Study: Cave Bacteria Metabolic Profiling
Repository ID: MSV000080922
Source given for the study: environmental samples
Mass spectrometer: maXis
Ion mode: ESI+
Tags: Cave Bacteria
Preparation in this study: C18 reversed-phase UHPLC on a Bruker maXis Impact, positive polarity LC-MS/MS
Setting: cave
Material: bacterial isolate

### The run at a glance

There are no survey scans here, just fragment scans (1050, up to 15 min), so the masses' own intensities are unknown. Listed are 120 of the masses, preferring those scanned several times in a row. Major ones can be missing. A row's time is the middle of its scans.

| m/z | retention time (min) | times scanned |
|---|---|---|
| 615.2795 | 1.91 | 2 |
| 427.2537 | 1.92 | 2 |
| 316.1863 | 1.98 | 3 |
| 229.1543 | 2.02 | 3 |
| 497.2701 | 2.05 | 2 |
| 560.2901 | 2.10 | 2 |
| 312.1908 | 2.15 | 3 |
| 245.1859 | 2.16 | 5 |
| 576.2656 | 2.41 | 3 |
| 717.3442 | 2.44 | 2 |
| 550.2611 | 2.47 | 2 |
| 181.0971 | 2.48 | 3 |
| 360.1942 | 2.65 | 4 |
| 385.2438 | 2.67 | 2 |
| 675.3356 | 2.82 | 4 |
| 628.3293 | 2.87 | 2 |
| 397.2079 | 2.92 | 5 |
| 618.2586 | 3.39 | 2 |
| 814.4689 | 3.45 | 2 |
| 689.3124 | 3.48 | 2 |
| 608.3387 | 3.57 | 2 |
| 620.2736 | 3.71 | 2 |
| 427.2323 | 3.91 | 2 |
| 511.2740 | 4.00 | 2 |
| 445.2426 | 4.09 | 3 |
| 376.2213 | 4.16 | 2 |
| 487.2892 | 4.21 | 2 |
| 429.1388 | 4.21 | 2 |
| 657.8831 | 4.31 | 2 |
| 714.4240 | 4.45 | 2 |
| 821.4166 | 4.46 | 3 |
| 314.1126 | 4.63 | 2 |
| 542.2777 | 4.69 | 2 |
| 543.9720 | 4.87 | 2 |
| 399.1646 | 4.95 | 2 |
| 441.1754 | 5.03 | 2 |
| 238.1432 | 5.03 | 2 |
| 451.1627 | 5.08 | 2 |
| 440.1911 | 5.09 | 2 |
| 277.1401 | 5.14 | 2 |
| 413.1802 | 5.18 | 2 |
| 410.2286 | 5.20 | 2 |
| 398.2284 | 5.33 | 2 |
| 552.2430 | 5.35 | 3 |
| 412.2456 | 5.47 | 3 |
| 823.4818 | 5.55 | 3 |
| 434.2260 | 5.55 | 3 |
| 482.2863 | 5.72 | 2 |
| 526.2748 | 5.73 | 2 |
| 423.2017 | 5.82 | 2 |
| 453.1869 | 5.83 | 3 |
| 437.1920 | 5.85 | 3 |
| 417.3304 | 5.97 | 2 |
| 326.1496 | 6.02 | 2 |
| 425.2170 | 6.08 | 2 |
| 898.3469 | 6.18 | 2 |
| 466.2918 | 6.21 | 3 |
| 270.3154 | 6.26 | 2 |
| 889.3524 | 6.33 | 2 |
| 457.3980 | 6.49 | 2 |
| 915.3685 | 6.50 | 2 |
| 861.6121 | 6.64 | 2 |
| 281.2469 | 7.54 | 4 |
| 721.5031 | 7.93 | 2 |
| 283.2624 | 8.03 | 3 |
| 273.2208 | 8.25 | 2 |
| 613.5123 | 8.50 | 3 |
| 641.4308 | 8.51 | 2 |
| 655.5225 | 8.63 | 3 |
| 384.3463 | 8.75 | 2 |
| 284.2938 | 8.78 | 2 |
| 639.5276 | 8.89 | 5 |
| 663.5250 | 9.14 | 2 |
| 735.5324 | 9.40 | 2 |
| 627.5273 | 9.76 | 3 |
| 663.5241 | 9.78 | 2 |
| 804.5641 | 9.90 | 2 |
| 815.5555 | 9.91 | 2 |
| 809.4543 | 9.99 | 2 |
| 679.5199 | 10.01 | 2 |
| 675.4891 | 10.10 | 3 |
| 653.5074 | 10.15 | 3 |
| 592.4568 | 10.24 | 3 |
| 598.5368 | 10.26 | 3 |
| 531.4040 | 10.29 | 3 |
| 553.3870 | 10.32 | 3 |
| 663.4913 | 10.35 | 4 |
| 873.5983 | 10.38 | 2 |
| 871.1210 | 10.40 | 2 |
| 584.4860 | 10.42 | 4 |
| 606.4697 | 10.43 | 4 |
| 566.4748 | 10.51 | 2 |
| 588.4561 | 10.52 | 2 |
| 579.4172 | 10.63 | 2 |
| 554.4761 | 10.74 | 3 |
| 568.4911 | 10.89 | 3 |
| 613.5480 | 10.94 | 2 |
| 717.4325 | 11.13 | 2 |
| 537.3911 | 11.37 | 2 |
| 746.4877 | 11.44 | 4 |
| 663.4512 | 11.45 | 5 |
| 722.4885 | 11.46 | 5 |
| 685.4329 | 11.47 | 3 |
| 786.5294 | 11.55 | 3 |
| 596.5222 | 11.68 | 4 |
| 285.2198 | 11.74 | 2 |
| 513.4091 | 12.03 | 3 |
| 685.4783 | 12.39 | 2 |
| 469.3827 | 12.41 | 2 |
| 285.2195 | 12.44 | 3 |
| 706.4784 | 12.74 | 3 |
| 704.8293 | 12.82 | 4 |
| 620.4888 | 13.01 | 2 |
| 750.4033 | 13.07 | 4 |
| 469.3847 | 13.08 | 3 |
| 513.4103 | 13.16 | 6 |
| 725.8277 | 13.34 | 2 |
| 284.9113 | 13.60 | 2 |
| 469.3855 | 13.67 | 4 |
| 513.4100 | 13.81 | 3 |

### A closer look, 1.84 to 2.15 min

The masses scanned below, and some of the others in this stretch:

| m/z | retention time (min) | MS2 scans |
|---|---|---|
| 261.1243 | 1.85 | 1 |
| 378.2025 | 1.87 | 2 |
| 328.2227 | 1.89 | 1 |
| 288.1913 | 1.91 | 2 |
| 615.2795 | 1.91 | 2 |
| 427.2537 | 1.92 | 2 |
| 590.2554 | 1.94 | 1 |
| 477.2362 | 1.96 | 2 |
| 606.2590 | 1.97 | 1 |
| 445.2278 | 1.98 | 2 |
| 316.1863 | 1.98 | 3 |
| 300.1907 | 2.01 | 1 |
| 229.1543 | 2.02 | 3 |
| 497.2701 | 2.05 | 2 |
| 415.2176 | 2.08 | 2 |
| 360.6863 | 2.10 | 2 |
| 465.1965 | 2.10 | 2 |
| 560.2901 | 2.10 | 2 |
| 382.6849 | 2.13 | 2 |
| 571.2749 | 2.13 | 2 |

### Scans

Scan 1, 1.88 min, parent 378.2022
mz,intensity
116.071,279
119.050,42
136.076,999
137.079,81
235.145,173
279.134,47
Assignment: [M+H]+ of C19H27N3O5; probably Tyr-Val-Pro, CC(C)C(NC(=O)C(N)Cc1ccc(O)cc1)C(=O)N1CCCC1C(=O)O or a near isomer. Estimated probability 0.79. Likely class: Carboxylic acids and derivatives.
Annotated peaks:
- 279.134: C14H19N2O4+ (C5H9NO lost)
- 235.145: C13H19N2O2+
- 136.076: C8H10NO+
- 119.050: C8H7O+
- 116.071: C5H10NO2+

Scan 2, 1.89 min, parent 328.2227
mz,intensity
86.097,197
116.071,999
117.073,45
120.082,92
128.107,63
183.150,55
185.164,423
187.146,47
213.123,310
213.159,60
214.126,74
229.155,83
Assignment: C16H30N3O4+; most likely C16H29N3O4 as [M+H]+. No structure assigned. Estimated probability 0.95. Likely class: Carboxylic acids and derivatives.
Ranked candidates for C16H29N3O4 [M+H]+:
- Leu-Val-Pro, CC(C)CC(N)C(=O)NC(C(=O)N1CCCC1C(=O)O)C(C)C 0.07
- Val-Leu-Pro, CC(C)CC(NC(=O)C(N)C(C)C)C(=O)N1CCCC1C(=O)O 0.05
- Ile-Val-Pro, CCC(C)C(N)C(=O)NC(C(=O)N1CCCC1C(=O)O)C(C)C 0.04
- none of these 0.84
Annotated peaks:
- 229.155: C11H21N2O3+ (C5H9NO lost)
- 213.159: C11H21N2O2+
- 213.123: C10H17N2O3+
- 185.164: C10H21N2O+
- 183.150: C10H19N2O+
- 128.107: C7H14NO+
- 120.082: C8H10N+
- 116.071: C5H10NO2+
- 86.097: C5H12N+

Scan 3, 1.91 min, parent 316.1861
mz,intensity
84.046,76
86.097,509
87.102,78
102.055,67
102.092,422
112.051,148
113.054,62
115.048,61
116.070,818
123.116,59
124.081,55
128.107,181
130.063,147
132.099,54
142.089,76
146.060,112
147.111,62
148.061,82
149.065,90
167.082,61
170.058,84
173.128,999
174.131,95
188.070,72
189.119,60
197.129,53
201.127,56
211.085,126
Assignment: C14H26N3O5+; most likely C14H25N3O5 as [M+H]+. No structure assigned. This scan alone may not settle the call. Estimated probability 0.92.
Annotated peaks:
- 197.129: C10H17N2O2+
- 188.070: C11H10NO2+
- 173.128: C8H17N2O2+
- 167.082: C8H11N2O2+
- 148.061: C5H10NO4+
- 146.060: C9H8NO+
- 128.107: C7H14NO+
- 123.116: C9H15+
- 116.070: C5H10NO2+
- 112.051: C4H6N3O+
- 102.092: C5H12NO+
- 102.055: C4H8NO2+
- 86.097: C5H12N+
- 84.046: C4H6NO+

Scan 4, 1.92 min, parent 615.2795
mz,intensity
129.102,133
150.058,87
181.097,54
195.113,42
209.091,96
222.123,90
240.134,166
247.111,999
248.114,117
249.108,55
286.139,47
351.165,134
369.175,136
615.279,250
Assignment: C26H43N6O9S+; most likely C26H42N6O9S as [M+H]+. No structure assigned. Estimated probability 0.93. Likely class: Polypeptides.
Ranked candidates for C26H42N6O9S [M+H]+:
- CSCCC(NC(=O)C1CCCN1C(=O)C(CCC(=O)O)NC(=O)C(CCCCN)NC(=O)C1CCC(=O)N1)C(=O)O (in silico) 0.23
- none of these 0.77
Annotated peaks:
- 615.279: precursor
- 240.134: C11H18N3O3+
- 222.123: C11H16N3O2+
- 209.091: C10H13N2O3+
- 195.113: C10H15N2O2+
- 181.097: C9H13N2O2+
- 150.058: C5H12NO2S+
- 129.102: C6H13N2O+

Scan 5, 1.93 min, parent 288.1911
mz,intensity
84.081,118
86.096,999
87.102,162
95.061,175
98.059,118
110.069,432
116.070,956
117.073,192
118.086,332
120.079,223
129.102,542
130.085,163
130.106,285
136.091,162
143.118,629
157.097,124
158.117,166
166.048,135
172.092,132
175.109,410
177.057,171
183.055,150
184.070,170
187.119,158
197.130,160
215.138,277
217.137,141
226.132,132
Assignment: C13H26N3O4+; most likely C13H25N3O4 as [M+H]+. No structure assigned. Estimated probability 0.92. Likely class: Polypeptides. This scan alone may not settle the call.
Ranked candidates for C13H25N3O4 [M+H]+:
- Leu-Gly-Val, CC(C)CC(N)C(=O)NCC(=O)NC(C(=O)O)C(C)C 0.25
- Ile-Gly-Val, CCC(C)C(N)C(=O)NCC(=O)NC(C(=O)O)C(C)C 0.15
- none of these 0.60
Annotated peaks:
- 215.138: C10H19N2O3+ (C3H7NO lost)
- 197.130: C10H17N2O2+ (C3H9NO2 lost)
- 175.109: C7H15N2O3+
- 158.117: C8H16NO2+
- 157.097: C7H13N2O2+
- 143.118: C7H15N2O+
- 130.085: C6H12NO2+
- 129.102: C6H13N2O+
- 118.086: C5H12NO2+
- 116.070: C5H10NO2+
- 98.059: C5H8NO+
- 95.061: C5H7N2+
- 86.096: C5H12N+
- 84.081: C5H10N+

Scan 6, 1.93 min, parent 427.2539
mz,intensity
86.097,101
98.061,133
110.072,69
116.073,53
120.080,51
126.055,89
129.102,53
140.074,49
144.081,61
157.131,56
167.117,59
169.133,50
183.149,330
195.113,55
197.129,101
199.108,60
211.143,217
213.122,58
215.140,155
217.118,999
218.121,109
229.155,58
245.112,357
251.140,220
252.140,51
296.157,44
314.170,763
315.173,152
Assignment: C20H35N4O6+; most likely C20H34N4O6 as [M+H]+. No structure assigned. Estimated probability 0.97. Likely class: Polypeptides.
Ranked candidates for C20H34N4O6 [M+H]+:
- CCC(C)C(N)C(=O)N1CCCC1C(=O)N1CCCC1C(=O)NC(C(=O)O)C(C)O (in silico) 0.07
- CC(C)CC(N)C(=O)N1CCCC1C(=O)N1CCCC1C(=O)NC(C(=O)O)C(C)O (in silico) 0.05
- none of these 0.88
Annotated peaks:
- 314.170: C14H24N3O5+
- 252.140: C17H18NO+
- 251.140: C13H19N2O3+
- 245.112: C10H17N2O5+
- 229.155: C11H21N2O3+
- 217.118: C9H17N2O4+
- 215.140: C10H19N2O3+
- 211.143: C11H19N2O2+
- 199.108: C9H15N2O3+
- 197.129: C10H17N2O2+
- 195.113: C10H15N2O2+
- 183.149: C10H19N2O+
- 169.133: C9H17N2O+
- 167.117: C9H15N2O+
- 144.081: C10H10N+
- 129.102: C6H13N2O+
- 126.055: C6H8NO2+
- 120.080: C8H10N+
- 110.072: C5H8N3+
- 98.061: C5H8NO+
- 86.097: C5H12N+

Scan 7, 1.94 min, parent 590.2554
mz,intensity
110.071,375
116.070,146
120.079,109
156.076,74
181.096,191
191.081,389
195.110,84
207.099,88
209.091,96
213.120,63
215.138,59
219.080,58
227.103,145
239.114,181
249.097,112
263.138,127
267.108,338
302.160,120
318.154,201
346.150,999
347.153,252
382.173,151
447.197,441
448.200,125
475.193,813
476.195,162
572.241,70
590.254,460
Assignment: C26H36N7O9+; most likely C26H35N7O9 as [M+H]+. No structure assigned. Estimated probability 0.86.
Annotated peaks:
- 590.254: precursor
- 572.241: C26H34N7O8+ (H2O lost)
- 219.080: C16H11O+
- 215.138: C10H19N2O3+
- 213.120: C5H17N4O5+
- 191.081: C10H11N2O2+
- 156.076: C6H10N3O2+
- 120.079: C8H10N+
- 110.071: C5H8N3+

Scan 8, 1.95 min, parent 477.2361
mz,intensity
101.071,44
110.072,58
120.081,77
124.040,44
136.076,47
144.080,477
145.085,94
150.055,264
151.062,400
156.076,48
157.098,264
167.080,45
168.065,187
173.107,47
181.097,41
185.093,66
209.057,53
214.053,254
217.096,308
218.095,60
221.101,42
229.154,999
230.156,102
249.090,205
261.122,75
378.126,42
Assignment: C20H37N4O7S+; most likely C20H36N4O7S as [M+H]+. No structure assigned. Estimated probability 0.86. Likely class: Polypeptides. This scan alone may not settle the call.
Ranked candidates for C20H36N4O7S [M+H]+:
- CCC(C)C(NC(=O)C1CCCN1C(=O)C(CCS(C)=O)NC(=O)C(N)C(C)O)C(=O)O (in silico) 0.07
- CC(C)CC(NC(=O)C1CCCN1C(=O)C(CCS(C)=O)NC(=O)C(N)C(C)O)C(=O)O (in silico) 0.03
- none of these 0.90
Annotated peaks:
- 229.154: C11H21N2O3+
- 217.096: C12H13N2O2+
- 214.053: C9H12NO3S+
- 185.093: C8H13N2O3+
- 181.097: C9H13N2O2+
- 173.107: C11H13N2+
- 168.065: C8H10NO3+
- 167.080: C8H11N2O2+
- 157.098: C7H13N2O2+
- 156.076: C6H10N3O2+
- 150.055: C8H8NO2+
- 144.080: C10H10N+
- 136.076: C8H10NO+
- 124.040: C6H6NO2+
- 120.081: C8H10N+
- 110.072: C5H8N3+
- 101.071: C4H9N2O+

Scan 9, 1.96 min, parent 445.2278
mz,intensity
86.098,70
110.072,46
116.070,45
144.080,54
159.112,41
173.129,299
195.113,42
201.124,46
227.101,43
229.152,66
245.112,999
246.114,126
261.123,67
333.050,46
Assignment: C19H33N4O8+; most likely C19H32N4O8 as [M+H]+. No structure assigned. Estimated probability 0.92. Likely class: Polypeptides.
Annotated peaks:
- 201.124: C9H17N2O3+
- 195.113: C10H15N2O2+
- 173.129: C8H17N2O2+
- 159.112: C7H15N2O2+
- 144.080: C10H10N+
- 116.070: C5H10NO2+
- 110.072: C5H8N3+
- 86.098: C5H12N+

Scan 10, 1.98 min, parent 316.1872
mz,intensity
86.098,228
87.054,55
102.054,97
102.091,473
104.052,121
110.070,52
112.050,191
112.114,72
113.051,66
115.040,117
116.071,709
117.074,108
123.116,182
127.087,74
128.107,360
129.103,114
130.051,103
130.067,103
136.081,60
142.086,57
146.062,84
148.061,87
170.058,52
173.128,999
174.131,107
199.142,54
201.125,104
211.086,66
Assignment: C14H26N3O5+; most likely C14H25N3O5 as [M+H]+. No structure assigned. Estimated probability 0.94.
Annotated peaks:
- 201.125: C9H17N2O3+
- 173.128: C8H17N2O2+
- 148.061: C5H10NO4+
- 146.062: C9H8NO+
- 142.086: C7H12NO2+
- 130.067: C9H8N+
- 130.051: C5H8NO3+
- 129.103: C6H13N2O+
- 128.107: C7H14NO+
- 127.087: C6H11N2O+
- 123.116: C9H15+
- 116.071: C5H10NO2+
- 115.040: C5H7O3+
- 112.114: C7H14N+
- 112.050: C4H6N3O+
- 110.070: C5H8N3+
- 102.091: C5H12NO+
- 102.054: C4H8NO2+
- 87.054: C3H7N2O+
- 86.098: C5H12N+

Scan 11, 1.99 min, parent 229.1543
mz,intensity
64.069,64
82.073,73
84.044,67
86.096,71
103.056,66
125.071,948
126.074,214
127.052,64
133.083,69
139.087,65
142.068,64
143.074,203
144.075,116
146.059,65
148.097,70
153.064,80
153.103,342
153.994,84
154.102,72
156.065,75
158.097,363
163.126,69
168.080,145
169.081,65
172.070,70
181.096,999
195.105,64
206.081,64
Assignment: Best ion formula, uncertain: C11H21N2O3+. This scan alone may not settle the call. Estimated probability 0.76.
Annotated peaks:
- 181.096: C9H13N2O2+
- 158.097: C11H12N+
- 156.065: C7H10NO3+ (C4H11N lost)
- 153.103: C8H13N2O+ (C3H8O2 lost)
- 148.097: C6H14NO3+ (C5H7N lost)
- 139.087: C7H11N2O+ (C4H10O2 lost)
- 127.052: C5H7N2O2+
- 125.071: C6H9N2O+
- 103.056: C8H7+
- 86.096: C5H12N+
- 84.044: C4H6NO+

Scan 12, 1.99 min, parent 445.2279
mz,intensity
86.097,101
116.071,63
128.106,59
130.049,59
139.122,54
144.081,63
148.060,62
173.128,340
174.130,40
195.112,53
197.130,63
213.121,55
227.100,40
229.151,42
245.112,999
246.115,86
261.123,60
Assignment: C19H33N4O8+; most likely C19H32N4O8 as [M+H]+. No structure assigned. Estimated probability 0.90. Likely class: Polypeptides.
Annotated peaks:
- 227.100: C5H15N4O6+
- 213.121: C5H17N4O5+
- 197.130: C10H17N2O2+
- 195.112: C10H15N2O2+
- 173.128: C8H17N2O2+
- 148.060: C5H10NO4+
- 144.081: C10H10N+
- 139.122: C8H15N2+
- 130.049: C5H8NO3+
- 128.106: C7H14NO+
- 116.071: C5H10NO2+
- 86.097: C5H12N+

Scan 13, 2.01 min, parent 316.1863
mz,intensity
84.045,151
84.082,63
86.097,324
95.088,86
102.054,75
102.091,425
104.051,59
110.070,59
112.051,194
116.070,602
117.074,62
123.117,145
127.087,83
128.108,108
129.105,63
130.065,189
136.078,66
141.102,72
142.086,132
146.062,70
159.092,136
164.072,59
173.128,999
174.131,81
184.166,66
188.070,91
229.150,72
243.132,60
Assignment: C14H26N3O5+; most likely C14H25N3O5 as [M+H]+. No structure assigned. Estimated probability 0.93.
Annotated peaks:
- 243.132: C11H19N2O4+ (C3H7NO lost)
- 188.070: C11H10NO2+
- 173.128: C8H17N2O2+
- 164.072: C9H10NO2+
- 159.092: C10H11N2+
- 142.086: C7H12NO2+
- 141.102: C7H13N2O+
- 130.065: C9H8N+
- 128.108: C7H14NO+
- 127.087: C6H11N2O+
- 123.117: C9H15+
- 116.070: C5H10NO2+
- 112.051: C4H6N3O+
- 110.070: C5H8N3+
- 104.051: C7H6N+
- 102.091: C5H12NO+
- 102.054: C4H8NO2+
- 86.097: C5H12N+
- 84.082: C5H10N+
- 84.045: C4H6NO+

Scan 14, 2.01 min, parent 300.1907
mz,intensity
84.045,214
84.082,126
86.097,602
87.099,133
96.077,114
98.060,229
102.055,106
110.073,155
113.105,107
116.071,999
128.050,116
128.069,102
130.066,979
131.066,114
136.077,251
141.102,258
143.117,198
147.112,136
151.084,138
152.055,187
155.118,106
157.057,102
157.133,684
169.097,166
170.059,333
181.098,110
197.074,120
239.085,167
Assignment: Best ion formula, uncertain: C14H26N3O4+. Estimated probability 0.62.
Ranked candidates for C14H25N3O4 [M+H]+:
- Leu-Ala-Pro, CC(C)CC(N)C(=O)NC(C)C(=O)N1CCCC1C(=O)O 0.29
- Ala-Ile-Pro, CCC(C)C(NC(=O)C(C)N)C(=O)N1CCCC1C(=O)O 0.08
- Ile-Ala-Pro, CCC(C)C(N)C(=O)NC(C)C(=O)N1CCCC1C(=O)O 0.07
- Ala-Leu-Pro, CC(C)CC(NC(=O)C(C)N)C(=O)N1CCCC1C(=O)O 0.07
- none of these 0.49
Annotated peaks:
- 181.098: C9H13N2O2+
- 169.097: C8H13N2O2+
- 157.133: C8H17N2O+
- 155.118: C8H15N2O+
- 147.112: C6H15N2O2+
- 143.117: C7H15N2O+
- 141.102: C7H13N2O+
- 136.077: C8H10NO+
- 130.066: C9H8N+
- 128.069: C6H10NO2+
- 128.050: C9H6N+
- 116.071: C5H10NO2+
- 102.055: C4H8NO2+
- 98.060: C5H8NO+
- 86.097: C5H12N+
- 84.082: C5H10N+
- 84.045: C4H6NO+

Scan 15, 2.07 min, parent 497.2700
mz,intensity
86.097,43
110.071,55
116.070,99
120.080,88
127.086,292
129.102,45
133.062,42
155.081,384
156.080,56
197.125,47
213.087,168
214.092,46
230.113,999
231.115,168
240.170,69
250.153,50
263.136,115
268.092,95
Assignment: [M+H]+ of C22H36N6O7; a weak lead is CCC(C)C(NC(=O)C1CCCN1C(=O)CN)C(=O)N1CCCC1C(=O)NC(CC(N)=O)C(=O)O or something close to it. Estimated probability 0.52. Likely class: Polypeptides.
Annotated peaks:
- 230.113: C9H16N3O4+
- 197.125: C5H17N4O4+
- 156.080: C11H10N+
- 155.081: C7H11N2O2+
- 133.062: C4H9N2O3+
- 129.102: C6H13N2O+
- 127.086: C6H11N2O+
- 120.080: C8H10N+
- 116.070: C5H10NO2+
- 110.071: C5H8N3+
- 86.097: C5H12N+

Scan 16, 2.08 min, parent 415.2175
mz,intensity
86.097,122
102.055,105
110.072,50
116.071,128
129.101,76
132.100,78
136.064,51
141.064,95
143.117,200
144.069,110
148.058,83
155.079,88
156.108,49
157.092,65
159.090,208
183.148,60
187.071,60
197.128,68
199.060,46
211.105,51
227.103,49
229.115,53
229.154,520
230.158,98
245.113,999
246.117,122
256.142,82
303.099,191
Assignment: C18H31N4O7+; most likely C18H30N4O7 as [M+H]+. No structure assigned. Estimated probability 0.92. Likely class: Polypeptides. This scan alone may not settle the call.
Ranked candidates for C18H30N4O7 [M+H]+:
- CC(C)CC(NC(=O)C(CCC(=O)O)NC(=O)CNC(=O)C1CCCN1)C(=O)O (in silico) 0.06
- CCC(C)C(NC(=O)C(CCC(=O)O)NC(=O)CNC(=O)C1CCCN1)C(=O)O (in silico) 0.05
- none of these 0.89
Annotated peaks:
- 245.113: C10H17N2O5+
- 229.154: C11H21N2O3+
- 229.115: C5H17N4O6+
- 227.103: C10H15N2O4+
- 197.128: C10H17N2O2+
- 187.071: C7H11N2O4+
- 183.148: C10H19N2O+
- 143.117: C7H15N2O+
- 141.064: C6H9N2O2+
- 129.101: C6H13N2O+
- 116.071: C5H10NO2+
- 110.072: C5H8N3+
- 102.055: C4H8NO2+
- 86.097: C5H12N+

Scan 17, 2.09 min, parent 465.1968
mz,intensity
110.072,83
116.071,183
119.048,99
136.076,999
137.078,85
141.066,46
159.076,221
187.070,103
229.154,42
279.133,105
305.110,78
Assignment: C21H29N4O8+; most likely C21H28N4O8 as [M+H]+. No structure assigned. Estimated probability 0.94.
Annotated peaks:
- 229.154: C11H21N2O3+
- 187.070: C7H11N2O4+
- 159.076: C6H11N2O3+
- 141.066: C6H9N2O2+
- 136.076: C8H10NO+
- 119.048: C8H7O+
- 116.071: C5H10NO2+
- 110.072: C5H8N3+

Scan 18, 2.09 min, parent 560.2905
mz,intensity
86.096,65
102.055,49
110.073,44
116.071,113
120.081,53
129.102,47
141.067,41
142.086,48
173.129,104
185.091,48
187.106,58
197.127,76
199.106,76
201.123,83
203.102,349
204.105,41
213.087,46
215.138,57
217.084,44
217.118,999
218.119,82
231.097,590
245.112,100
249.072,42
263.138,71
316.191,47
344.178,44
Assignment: C24H42N5O10+; most likely C24H41N5O10 as [M+H]+. No structure assigned. Estimated probability 0.92. Likely class: Polypeptides.
Annotated peaks:
- 344.178: C10H26N5O8+
- 263.138: C14H19N2O3+
- 245.112: C10H17N2O5+
- 231.097: C9H15N2O5+
- 217.118: C9H17N2O4+
- 215.138: C10H19N2O3+
- 213.087: C9H13N2O4+
- 203.102: C8H15N2O4+
- 201.123: C9H17N2O3+
- 185.091: C8H13N2O3+
- 173.129: C8H17N2O2+
- 142.086: C7H12NO2+
- 141.067: C6H9N2O2+
- 129.102: C6H13N2O+
- 120.081: C8H10N+
- 116.071: C5H10NO2+
- 102.055: C4H8NO2+
- 86.096: C5H12N+

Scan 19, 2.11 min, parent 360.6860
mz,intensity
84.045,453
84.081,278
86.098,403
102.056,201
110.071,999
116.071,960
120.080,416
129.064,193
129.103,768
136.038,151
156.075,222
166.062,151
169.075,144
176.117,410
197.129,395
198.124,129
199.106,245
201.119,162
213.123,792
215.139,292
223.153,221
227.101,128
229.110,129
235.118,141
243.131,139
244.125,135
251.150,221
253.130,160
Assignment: Fragments with one fitting formula: 116.071 C5H10NO2+, 102.056 C4H8NO2+, 86.098 C5H12N+, 84.081 C5H10N+, 84.045 C4H6NO+. Possible markers: 86.098 (leucine or isoleucine immonium), 84.081 (lysine or pipecolate immonium), 84.045 (glutamate or glutamine fragment).

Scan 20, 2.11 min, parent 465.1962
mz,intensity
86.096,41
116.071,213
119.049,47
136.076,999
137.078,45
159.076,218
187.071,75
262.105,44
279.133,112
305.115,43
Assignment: C21H29N4O8+; most likely C21H28N4O8 as [M+H]+. No structure assigned. Estimated probability 0.95.
Annotated peaks:
- 187.071: C7H11N2O4+
- 159.076: C6H11N2O3+
- 136.076: C8H10NO+
- 119.049: C8H7O+
- 116.071: C5H10NO2+
- 86.096: C5H12N+

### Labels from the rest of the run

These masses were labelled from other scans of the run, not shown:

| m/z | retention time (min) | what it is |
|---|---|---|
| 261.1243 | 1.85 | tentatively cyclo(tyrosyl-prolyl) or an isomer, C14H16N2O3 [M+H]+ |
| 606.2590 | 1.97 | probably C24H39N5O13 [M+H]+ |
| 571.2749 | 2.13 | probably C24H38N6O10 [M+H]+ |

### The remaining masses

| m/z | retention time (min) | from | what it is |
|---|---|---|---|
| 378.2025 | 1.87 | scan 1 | likely Tyr-Val-Pro or an isomer, C19H27N3O5 [M+H]+ |
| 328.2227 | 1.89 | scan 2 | probably C16H29N3O4 [M+H]+ |
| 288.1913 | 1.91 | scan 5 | probably C13H25N3O4 [M+H]+ |
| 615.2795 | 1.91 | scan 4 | probably C26H42N6O9S [M+H]+ |
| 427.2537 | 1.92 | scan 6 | probably C20H34N4O6 [M+H]+ |
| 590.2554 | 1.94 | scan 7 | probably C26H35N7O9 [M+H]+ |
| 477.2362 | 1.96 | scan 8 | probably C20H36N4O7S [M+H]+ |
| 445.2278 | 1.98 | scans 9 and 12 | probably C19H32N4O8 [M+H]+ |
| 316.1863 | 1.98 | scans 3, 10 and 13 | probably C14H25N3O5 [M+H]+ |
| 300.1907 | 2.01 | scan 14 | tentatively C14H26N3O4+ |
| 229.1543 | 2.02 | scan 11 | tentatively C11H21N2O3+ |
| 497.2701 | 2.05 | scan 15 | tentatively CCC(C)C(NC(=O)C1CCCN1C(=O)CN)C(=O)N1CCCC1C(=O)NC(CC(N)=O)C(=O)O or an isomer, C22H36N6O7 [M+H]+ |
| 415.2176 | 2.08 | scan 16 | probably C18H30N4O7 [M+H]+ |
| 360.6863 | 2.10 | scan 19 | unknown |
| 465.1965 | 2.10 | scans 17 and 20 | probably C21H28N4O8 [M+H]+ |
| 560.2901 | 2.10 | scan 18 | probably C24H41N5O10 [M+H]+ |
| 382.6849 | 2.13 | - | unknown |